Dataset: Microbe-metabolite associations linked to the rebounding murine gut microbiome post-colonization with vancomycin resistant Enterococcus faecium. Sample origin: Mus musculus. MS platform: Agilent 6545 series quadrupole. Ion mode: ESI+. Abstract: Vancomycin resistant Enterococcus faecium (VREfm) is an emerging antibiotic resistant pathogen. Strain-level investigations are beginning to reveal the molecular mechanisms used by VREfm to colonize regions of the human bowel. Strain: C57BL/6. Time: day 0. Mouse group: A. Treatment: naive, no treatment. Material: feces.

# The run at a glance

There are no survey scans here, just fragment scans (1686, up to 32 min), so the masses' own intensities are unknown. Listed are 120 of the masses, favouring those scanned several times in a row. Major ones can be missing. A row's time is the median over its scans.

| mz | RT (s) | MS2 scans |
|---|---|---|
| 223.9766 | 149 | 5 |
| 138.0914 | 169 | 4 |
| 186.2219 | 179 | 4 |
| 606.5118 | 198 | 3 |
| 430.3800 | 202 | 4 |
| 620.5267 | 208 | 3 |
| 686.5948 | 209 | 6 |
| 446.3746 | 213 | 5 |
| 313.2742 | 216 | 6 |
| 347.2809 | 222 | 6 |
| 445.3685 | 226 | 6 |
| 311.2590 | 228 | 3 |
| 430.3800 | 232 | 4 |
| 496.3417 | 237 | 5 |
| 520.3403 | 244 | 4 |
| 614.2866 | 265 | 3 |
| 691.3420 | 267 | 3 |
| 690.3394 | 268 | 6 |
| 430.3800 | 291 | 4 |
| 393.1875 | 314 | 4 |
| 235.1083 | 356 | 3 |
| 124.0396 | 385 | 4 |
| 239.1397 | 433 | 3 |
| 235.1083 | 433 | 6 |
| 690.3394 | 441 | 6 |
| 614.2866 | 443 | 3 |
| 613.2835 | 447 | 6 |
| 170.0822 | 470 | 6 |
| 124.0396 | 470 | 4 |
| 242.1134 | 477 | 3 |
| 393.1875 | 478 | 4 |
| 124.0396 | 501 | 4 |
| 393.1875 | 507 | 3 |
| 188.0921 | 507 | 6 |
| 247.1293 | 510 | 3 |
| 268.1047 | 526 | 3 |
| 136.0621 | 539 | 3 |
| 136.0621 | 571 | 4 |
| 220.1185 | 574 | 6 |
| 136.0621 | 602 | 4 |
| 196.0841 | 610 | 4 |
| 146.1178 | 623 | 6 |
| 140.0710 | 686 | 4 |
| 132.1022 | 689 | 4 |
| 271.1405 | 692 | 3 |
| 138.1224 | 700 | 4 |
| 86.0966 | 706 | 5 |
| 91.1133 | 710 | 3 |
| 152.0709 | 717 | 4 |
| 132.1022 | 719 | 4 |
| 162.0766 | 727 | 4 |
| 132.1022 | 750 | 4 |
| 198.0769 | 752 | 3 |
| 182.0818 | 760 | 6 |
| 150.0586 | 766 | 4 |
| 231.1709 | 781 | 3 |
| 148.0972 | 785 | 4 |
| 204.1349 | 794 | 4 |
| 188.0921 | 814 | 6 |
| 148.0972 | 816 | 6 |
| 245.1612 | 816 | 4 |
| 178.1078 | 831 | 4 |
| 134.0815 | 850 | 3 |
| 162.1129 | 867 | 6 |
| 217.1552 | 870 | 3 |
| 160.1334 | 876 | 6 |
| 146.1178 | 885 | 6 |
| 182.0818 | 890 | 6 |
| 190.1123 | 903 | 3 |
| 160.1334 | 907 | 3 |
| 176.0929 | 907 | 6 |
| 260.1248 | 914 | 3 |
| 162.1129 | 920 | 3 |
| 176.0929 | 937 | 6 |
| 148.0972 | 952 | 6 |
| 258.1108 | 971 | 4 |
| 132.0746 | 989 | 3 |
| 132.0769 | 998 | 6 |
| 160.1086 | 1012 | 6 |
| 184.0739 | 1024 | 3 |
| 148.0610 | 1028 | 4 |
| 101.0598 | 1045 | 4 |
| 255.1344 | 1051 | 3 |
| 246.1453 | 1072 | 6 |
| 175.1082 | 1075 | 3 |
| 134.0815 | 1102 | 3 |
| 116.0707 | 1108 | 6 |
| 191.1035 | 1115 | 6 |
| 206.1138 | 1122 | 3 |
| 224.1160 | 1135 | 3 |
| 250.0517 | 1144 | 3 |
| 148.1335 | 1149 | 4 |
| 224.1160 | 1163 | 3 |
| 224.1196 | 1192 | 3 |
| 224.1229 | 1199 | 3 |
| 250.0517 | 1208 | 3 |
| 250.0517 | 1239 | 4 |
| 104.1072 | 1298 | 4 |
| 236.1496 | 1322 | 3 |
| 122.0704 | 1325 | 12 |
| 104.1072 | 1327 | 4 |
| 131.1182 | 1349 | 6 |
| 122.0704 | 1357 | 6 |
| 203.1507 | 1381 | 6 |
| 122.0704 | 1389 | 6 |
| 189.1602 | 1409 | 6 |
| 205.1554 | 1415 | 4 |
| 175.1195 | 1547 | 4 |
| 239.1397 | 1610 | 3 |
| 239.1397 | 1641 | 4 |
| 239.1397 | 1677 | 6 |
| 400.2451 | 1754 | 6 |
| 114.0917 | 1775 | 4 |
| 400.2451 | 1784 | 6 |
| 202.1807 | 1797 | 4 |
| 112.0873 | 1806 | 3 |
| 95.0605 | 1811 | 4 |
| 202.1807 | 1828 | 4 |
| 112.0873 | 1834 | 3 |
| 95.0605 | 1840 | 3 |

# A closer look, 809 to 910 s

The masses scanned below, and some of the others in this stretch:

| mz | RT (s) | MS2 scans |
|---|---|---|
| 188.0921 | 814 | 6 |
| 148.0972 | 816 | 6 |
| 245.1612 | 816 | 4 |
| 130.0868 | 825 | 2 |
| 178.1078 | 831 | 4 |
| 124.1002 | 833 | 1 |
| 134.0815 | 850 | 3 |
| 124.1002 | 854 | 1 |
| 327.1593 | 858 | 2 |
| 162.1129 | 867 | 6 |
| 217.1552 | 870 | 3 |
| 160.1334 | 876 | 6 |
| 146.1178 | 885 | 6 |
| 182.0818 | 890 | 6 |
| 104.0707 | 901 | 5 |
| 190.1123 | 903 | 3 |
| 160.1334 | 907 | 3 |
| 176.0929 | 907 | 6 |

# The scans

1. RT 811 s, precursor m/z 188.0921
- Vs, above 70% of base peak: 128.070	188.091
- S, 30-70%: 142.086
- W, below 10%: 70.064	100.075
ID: C8H14NO4+; most likely C8H13NO4 as [M+H]+. No structure assigned. Likely class: Carboxylic acids and derivatives.
Fragment ions: 188.091 C8H14NO4+ (precursor); 142.086 C7H12NO2+ (loss of CH2O2); 128.070 C6H10NO2+ (loss of C2H4O2); 100.075 C5H10NO+ (loss of C3H4O3)
Ranked candidates for C8H13NO4 [M+H]+: 46% 1-(2-carboxyethyl)pyrrolidine-2-carboxylic acid, O=C(O)CCN1CCCC1C(=O)O; 54% none of these

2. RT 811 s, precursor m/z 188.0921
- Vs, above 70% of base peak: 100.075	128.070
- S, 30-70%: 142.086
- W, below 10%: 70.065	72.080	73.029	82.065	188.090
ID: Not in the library, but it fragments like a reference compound (CC(=O)OCC(NC(C)C(=O)O)C(=O)O) offset by -31.9898 = -O2. Formula C8H13NO4, [M+H]+. Most simply two oxygens fewer, position undetermined. The formula is firmer than the structure.
Fragment ions: 188.090 C8H14NO4+ (precursor); 142.086 C7H12NO2+ (loss of CH2O2); 128.070 C6H10NO2+ (loss of C2H4O2); 100.075 C5H10NO+ (loss of C3H4O3); 82.065 C5H8N+; 70.065 C4H8N+

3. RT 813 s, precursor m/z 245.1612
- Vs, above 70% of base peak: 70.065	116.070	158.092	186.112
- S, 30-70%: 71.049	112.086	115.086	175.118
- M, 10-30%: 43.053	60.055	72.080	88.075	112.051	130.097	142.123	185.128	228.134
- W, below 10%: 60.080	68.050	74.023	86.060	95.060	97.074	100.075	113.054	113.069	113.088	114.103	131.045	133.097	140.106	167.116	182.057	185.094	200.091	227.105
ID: C4:0 N-Acyl Arginine, C10H20N4O3, [M+H]+, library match (level 2). SMILES CCCC(=O)NC(CCCN=C(N)N)C(=O)O.
Fragment ions: 228.134 C10H18N3O3+ (loss of NH3); 186.112 C9H16NO3+ (*CCCC(NC(=O)CCC)C(=O)O); 185.128 C9H17N2O2+ (loss of CH4N2O); 175.118 C6H15N4O2+ (*NC(CCCN=C(N)N)C(=O)O); 158.092 C6H12N3O2+ (*C(CCCN=C(N)N)C(=O)O); 142.123 C8H16NO+; 140.106 C8H14NO+; 133.097 C5H13N2O2+; 130.097 C5H12N3O+; 116.070 C5H10NO2+; 115.086 C5H11N2O+; 114.103 C5H12N3+; 112.086 C5H10N3+; 100.075 C5H10NO+; 95.060 C5H7N2+; 88.075 C4H10NO+ (*NC(=O)CCC); 74.023 C2H4NO2+; 72.080 C4H10N+; 71.049 C4H7O+ (*C(=O)CCC); 70.065 C4H8N+

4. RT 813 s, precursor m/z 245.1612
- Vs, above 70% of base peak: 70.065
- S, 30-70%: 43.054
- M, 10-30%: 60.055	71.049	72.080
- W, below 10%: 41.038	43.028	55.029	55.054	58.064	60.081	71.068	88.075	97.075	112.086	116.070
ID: C10H21N4O3+; most likely C10H20N4O3 as [M+H]+. No structure assigned. Likely class: Carboxylic acids and derivatives.
Fragment ions: 112.086 C5H10N3+; 97.075 C5H9N2+; 88.075 C4H10NO+; 72.080 C4H10N+; 71.049 C4H7O+; 70.065 C4H8N+; 43.054 C3H7+; 41.038 C3H5+

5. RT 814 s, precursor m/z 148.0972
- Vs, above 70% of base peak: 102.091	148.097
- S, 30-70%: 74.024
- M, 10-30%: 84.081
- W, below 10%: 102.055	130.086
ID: Composition C6H14NO3+; not identified further. Likely class: Carboxylic acids and derivatives.
Fragment ions: 148.097 C6H14NO3+ (precursor); 130.086 C6H12NO2+ (loss of H2O); 102.091 C5H12NO+ (loss of CH2O2); 102.055 C4H8NO2+ (loss of C2H6O); 84.081 C5H10N+ (loss of CH2O2 + H2O); 74.024 C2H4NO2+ (loss of C4H10O)

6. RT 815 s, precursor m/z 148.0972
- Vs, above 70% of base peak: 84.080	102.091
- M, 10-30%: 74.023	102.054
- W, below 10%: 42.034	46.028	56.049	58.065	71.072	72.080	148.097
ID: Level 3: related to the [M+H]+ ion of threonine, CC(O)C(N)C(=O)O, with +C2H4 (+28.0313 Da). Formula C6H13NO3, [M+H]+. Treat the relationship as a lead only.
Fragment ions: 148.097 C6H14NO3+ (precursor); 102.091 C5H12NO+ (loss of CH2O2); 102.054 C4H8NO2+ (loss of C2H6O); 84.080 C5H10N+ (loss of CH2O2 + H2O); 74.023 C2H4NO2+ (loss of C4H10O); 58.065 C3H8N+ (loss of C3H6O3); 56.049 C3H6N+ (loss of C3H8O3); 46.028 CH4NO+

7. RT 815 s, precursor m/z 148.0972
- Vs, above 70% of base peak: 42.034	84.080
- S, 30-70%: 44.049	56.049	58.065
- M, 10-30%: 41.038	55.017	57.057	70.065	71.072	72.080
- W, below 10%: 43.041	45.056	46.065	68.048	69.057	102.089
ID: Composition C6H14NO3+; not identified further. Likely class: Carboxylic acids and derivatives.
Fragment ions: 84.080 C5H10N+ (loss of CH2O2 + H2O); 72.080 C4H10N+ (loss of C2H4O3); 70.065 C4H8N+ (loss of C2H6O3); 68.048 C4H6N+; 58.065 C3H8N+ (loss of C3H6O3); 56.049 C3H6N+ (loss of C3H8O3); 55.017 C3H3O+; 46.065 C2H8N+; 44.049 C2H6N+; 42.034 C2H4N+; 41.038 C3H5+

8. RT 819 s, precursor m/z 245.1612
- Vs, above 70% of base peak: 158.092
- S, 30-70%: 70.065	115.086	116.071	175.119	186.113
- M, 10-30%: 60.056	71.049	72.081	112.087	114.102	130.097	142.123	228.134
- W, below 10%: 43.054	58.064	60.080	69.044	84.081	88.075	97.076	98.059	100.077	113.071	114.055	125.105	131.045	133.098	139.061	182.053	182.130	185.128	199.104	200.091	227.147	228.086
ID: [M+H]+ of C4:0 N-Acyl Arginine (C10H20N4O3); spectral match. CCCC(=O)NC(CCCN=C(N)N)C(=O)O.
Fragment ions: 228.134 C10H18N3O3+ (loss of NH3); 186.113 C9H16NO3+ (*CCCC(NC(=O)CCC)C(=O)O); 185.128 C9H17N2O2+ (loss of CH4N2O); 175.119 C6H15N4O2+ (*NC(CCCN=C(N)N)C(=O)O); 158.092 C6H12N3O2+ (*C(CCCN=C(N)N)C(=O)O); 142.123 C8H16NO+; 130.097 C5H12N3O+; 116.071 C5H10NO2+; 115.086 C5H11N2O+; 114.102 C5H12N3+; 114.055 C5H8NO2+; 113.071 C5H9N2O+; 112.087 C5H10N3+; 97.076 C5H9N2+; 88.075 C4H10NO+ (*NC(=O)CCC); 72.081 C4H10N+; 71.049 C4H7O+ (*C(=O)CCC); 70.065 C4H8N+

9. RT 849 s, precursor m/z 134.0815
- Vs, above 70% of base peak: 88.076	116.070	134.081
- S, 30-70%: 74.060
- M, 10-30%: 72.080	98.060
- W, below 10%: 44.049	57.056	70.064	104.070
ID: C5H12NO3+; most likely C5H11NO3 as [M+H]+. No structure assigned. Likely class: Carboxylic acids and derivatives.
Fragment ions: 134.081 C5H12NO3+ (precursor); 116.070 C5H10NO2+ (loss of H2O); 98.060 C5H8NO+ (loss of 2 H2O); 88.076 C4H10NO+ (loss of CH2O2); 74.060 C3H8NO+ (loss of C2H4O2); 72.080 C4H10N+ (loss of CH2O3); 44.049 C2H6N+ (loss of C3H6O3)
Ranked candidates for C5H11NO3 [M+H]+: 6% 2-Amino-4-hydroxy-3-methylbutanoic acid, CC(CO)C(N)C(=O)O; 6% CC(C)(O)C(N)C(=O)O; 4% CCC(O)C(N)C(=O)O; 84% none of these

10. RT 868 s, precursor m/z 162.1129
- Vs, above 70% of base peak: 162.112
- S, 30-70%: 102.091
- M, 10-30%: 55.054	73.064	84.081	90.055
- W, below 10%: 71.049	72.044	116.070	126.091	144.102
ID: Composition C7H16NO3+; not identified further. Likely class: Carboxylic acids and derivatives.
Fragment ions: 162.112 C7H16NO3+ (precursor); 144.102 C7H14NO2+ (loss of H2O); 116.070 C5H10NO2+ (loss of C2H6O); 102.091 C5H12NO+ (loss of C2H4O2); 90.055 C3H8NO2+ (loss of C4H8O); 84.081 C5H10N+ (loss of C2H6O3); 73.064 C4H9O+ (loss of C3H7NO2); 72.044 C3H6NO+ (loss of C4H10O2); 55.054 C4H7+

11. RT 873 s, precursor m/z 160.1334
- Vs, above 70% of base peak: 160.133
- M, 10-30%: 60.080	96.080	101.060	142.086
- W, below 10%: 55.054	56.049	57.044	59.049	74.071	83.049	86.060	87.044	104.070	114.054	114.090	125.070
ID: Composition C8H18NO2+; not identified further.
Fragment ions: 160.133 C8H18NO2+ (precursor); 114.090 C6H12NO+ (loss of C2H6O); 104.070 C4H10NO2+ (loss of C4H8); 101.060 C5H9O2+ (loss of C3H9N); 96.080 C6H10N+; 87.044 C4H7O2+ (loss of C4H11N); 86.060 C4H8NO+ (loss of C4H10O); 83.049 C5H7O+; 60.080 C3H10N+; 59.049 C3H7O+; 55.054 C4H7+

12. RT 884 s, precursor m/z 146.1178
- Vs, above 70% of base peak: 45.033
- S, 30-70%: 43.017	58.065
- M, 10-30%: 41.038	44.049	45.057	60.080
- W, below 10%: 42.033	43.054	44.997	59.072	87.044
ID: Deoxycarnitine, C7H15NO2, [M+H]+, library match (level 2). SMILES [O-]C(=O)CCC[N+](C)(C)C. Belongs to Fatty Acyls.
Fragment ions: 60.080 C3H10N+ protonated trimethylamine; 58.065 C3H8N+ dimethyliminium; 45.033 C2H5O+; 44.997 CHO2+; 44.049 C2H6N+; 43.054 C3H7+; 43.017 C2H3O+; 41.038 C3H5+

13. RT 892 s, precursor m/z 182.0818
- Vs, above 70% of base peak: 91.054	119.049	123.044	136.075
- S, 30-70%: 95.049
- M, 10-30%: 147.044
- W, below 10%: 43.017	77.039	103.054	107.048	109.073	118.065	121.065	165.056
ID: Level 2: Tyrosine | C9H11NO3 | [M+H]+ | c1cc(CC(N)C(=O)O)ccc1O. (Organic acids and derivatives / Carboxylic acids and derivatives).
Fragment ions: 147.044 C9H7O2+ (loss of H2O + NH3); 136.075 C8H10NO+ tyrosine immonium; 123.044 C7H7O2+ (loss of C2H5NO); 119.049 C8H7O+ (loss of CH5NO2); 118.065 C8H8N+ (loss of CH2O2 + H2O); 103.054 C8H7+ (loss of CH5NO3); 95.049 C6H7O+ (*c1ccc(O)cc1); 91.054 C7H7+ benzyl/tropylium

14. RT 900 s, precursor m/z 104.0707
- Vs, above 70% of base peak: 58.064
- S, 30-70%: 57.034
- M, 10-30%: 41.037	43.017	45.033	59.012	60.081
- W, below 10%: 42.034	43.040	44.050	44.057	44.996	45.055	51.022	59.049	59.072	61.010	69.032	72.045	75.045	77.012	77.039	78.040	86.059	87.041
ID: C4H10NO2+; most likely C4H9NO2 as [M+H]+. No structure assigned.
Fragment ions: 75.045 C3H7O2+ (loss of CH3N); 72.045 C3H6NO+ (loss of CH4O); 60.081 C3H10N+ (loss of CO2); 59.012 C2H3O2+ (loss of C2H7N); 58.064 C3H8N+ (loss of CH2O2); 57.034 C3H5O+ (loss of CH5NO); 51.022 C4H3+ (loss of 2 H2O + NH3); 45.033 C2H5O+ (loss of C2H5NO); 44.050 C2H6N+ (loss of C2H4O2); 43.017 C2H3O+ (loss of C2H7NO); 42.034 C2H4N+ (loss of C2H6O2)
Ranked candidates: 10% 3-aminoisobutanoic acid, CC(CN)C(=O)O as [M+H]+; 6% carboxy(trimethyl)azanium, C[N+](C)(C)C(=O)O as [M]+; 4% gamma-Aminobutyric acid, NCCCC(=O)O as [M+H]+; 80% none of these

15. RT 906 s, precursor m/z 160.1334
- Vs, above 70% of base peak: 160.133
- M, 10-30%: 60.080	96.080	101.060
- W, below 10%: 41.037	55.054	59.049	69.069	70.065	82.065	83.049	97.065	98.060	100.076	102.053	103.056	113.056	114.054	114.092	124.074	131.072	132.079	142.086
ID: Composition C8H18NO2+; not identified further.
Fragment ions: 160.133 C8H18NO2+ (precursor); 114.092 C6H12NO+ (loss of C2H6O); 101.060 C5H9O2+ (loss of C3H9N); 100.076 C5H10NO+ (loss of C3H8O); 98.060 C5H8NO+; 97.065 C6H9O+; 96.080 C6H10N+; 83.049 C5H7O+; 82.065 C5H8N+; 60.080 C3H10N+; 55.054 C4H7+

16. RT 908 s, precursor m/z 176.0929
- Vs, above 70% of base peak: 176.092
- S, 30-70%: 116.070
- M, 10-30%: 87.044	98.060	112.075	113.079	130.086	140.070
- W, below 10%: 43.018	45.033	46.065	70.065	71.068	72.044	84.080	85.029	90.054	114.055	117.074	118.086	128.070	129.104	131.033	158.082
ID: C7H14NO4+; most likely C7H13NO4 as [M+H]+. No structure assigned. Likely class: Carboxylic acids and derivatives.
Fragment ions: 176.092 C7H14NO4+ (precursor); 140.070 C7H10NO2+ (loss of 2 H2O); 130.086 C6H12NO2+ (loss of CH2O2); 118.086 C5H12NO2+ (loss of C2H2O2); 116.070 C5H10NO2+ (loss of C2H4O2); 114.055 C5H8NO2+ (loss of C2H6O2); 112.075 C6H10NO+ (loss of CH2O2 + H2O); 98.060 C5H8NO+ (loss of C2H6O3); 90.054 C3H8NO2+ (loss of C4H6O2); 87.044 C4H7O2+ (loss of C3H7NO2); 72.044 C3H6NO+; 70.065 C4H8N+; 46.065 C2H8N+; 43.018 C2H3O+
Ranked candidates for C7H13NO4 [M+H]+: 48% Spermidic acid, O=C(O)CCCNCCC(=O)O; 52% none of these

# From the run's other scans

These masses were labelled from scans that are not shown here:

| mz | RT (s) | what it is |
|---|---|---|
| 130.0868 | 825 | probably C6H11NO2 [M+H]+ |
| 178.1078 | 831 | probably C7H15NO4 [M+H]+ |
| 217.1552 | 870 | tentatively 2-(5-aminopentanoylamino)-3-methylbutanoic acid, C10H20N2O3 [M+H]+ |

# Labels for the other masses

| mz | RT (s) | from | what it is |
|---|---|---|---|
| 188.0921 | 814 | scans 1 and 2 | probably C8H13NO4 [M+H]+ |
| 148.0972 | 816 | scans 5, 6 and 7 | probably C6H13NO3 [M+H]+ |
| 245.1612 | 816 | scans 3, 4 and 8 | putatively C4:0 N-Acyl Arginine, C10H20N4O3 [M+H]+ |
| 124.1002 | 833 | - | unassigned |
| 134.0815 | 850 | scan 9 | probably C5H11NO3 [M+H]+ |
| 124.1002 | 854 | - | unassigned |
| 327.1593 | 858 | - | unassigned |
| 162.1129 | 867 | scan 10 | C7H16NO3+ |
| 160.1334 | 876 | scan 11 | C8H18NO2+ |
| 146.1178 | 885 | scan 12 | putatively Deoxycarnitine, C7H15NO2 [M+H]+ |
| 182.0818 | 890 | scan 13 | putatively Tyrosine, C9H11NO3 [M+H]+ |
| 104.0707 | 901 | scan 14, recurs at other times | probably C4H9NO2 [M+H]+ (perhaps background, or a peak's tail) |
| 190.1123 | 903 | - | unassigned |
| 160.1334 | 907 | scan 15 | C8H18NO2+ |
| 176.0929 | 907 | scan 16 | probably C7H13NO4 [M+H]+ |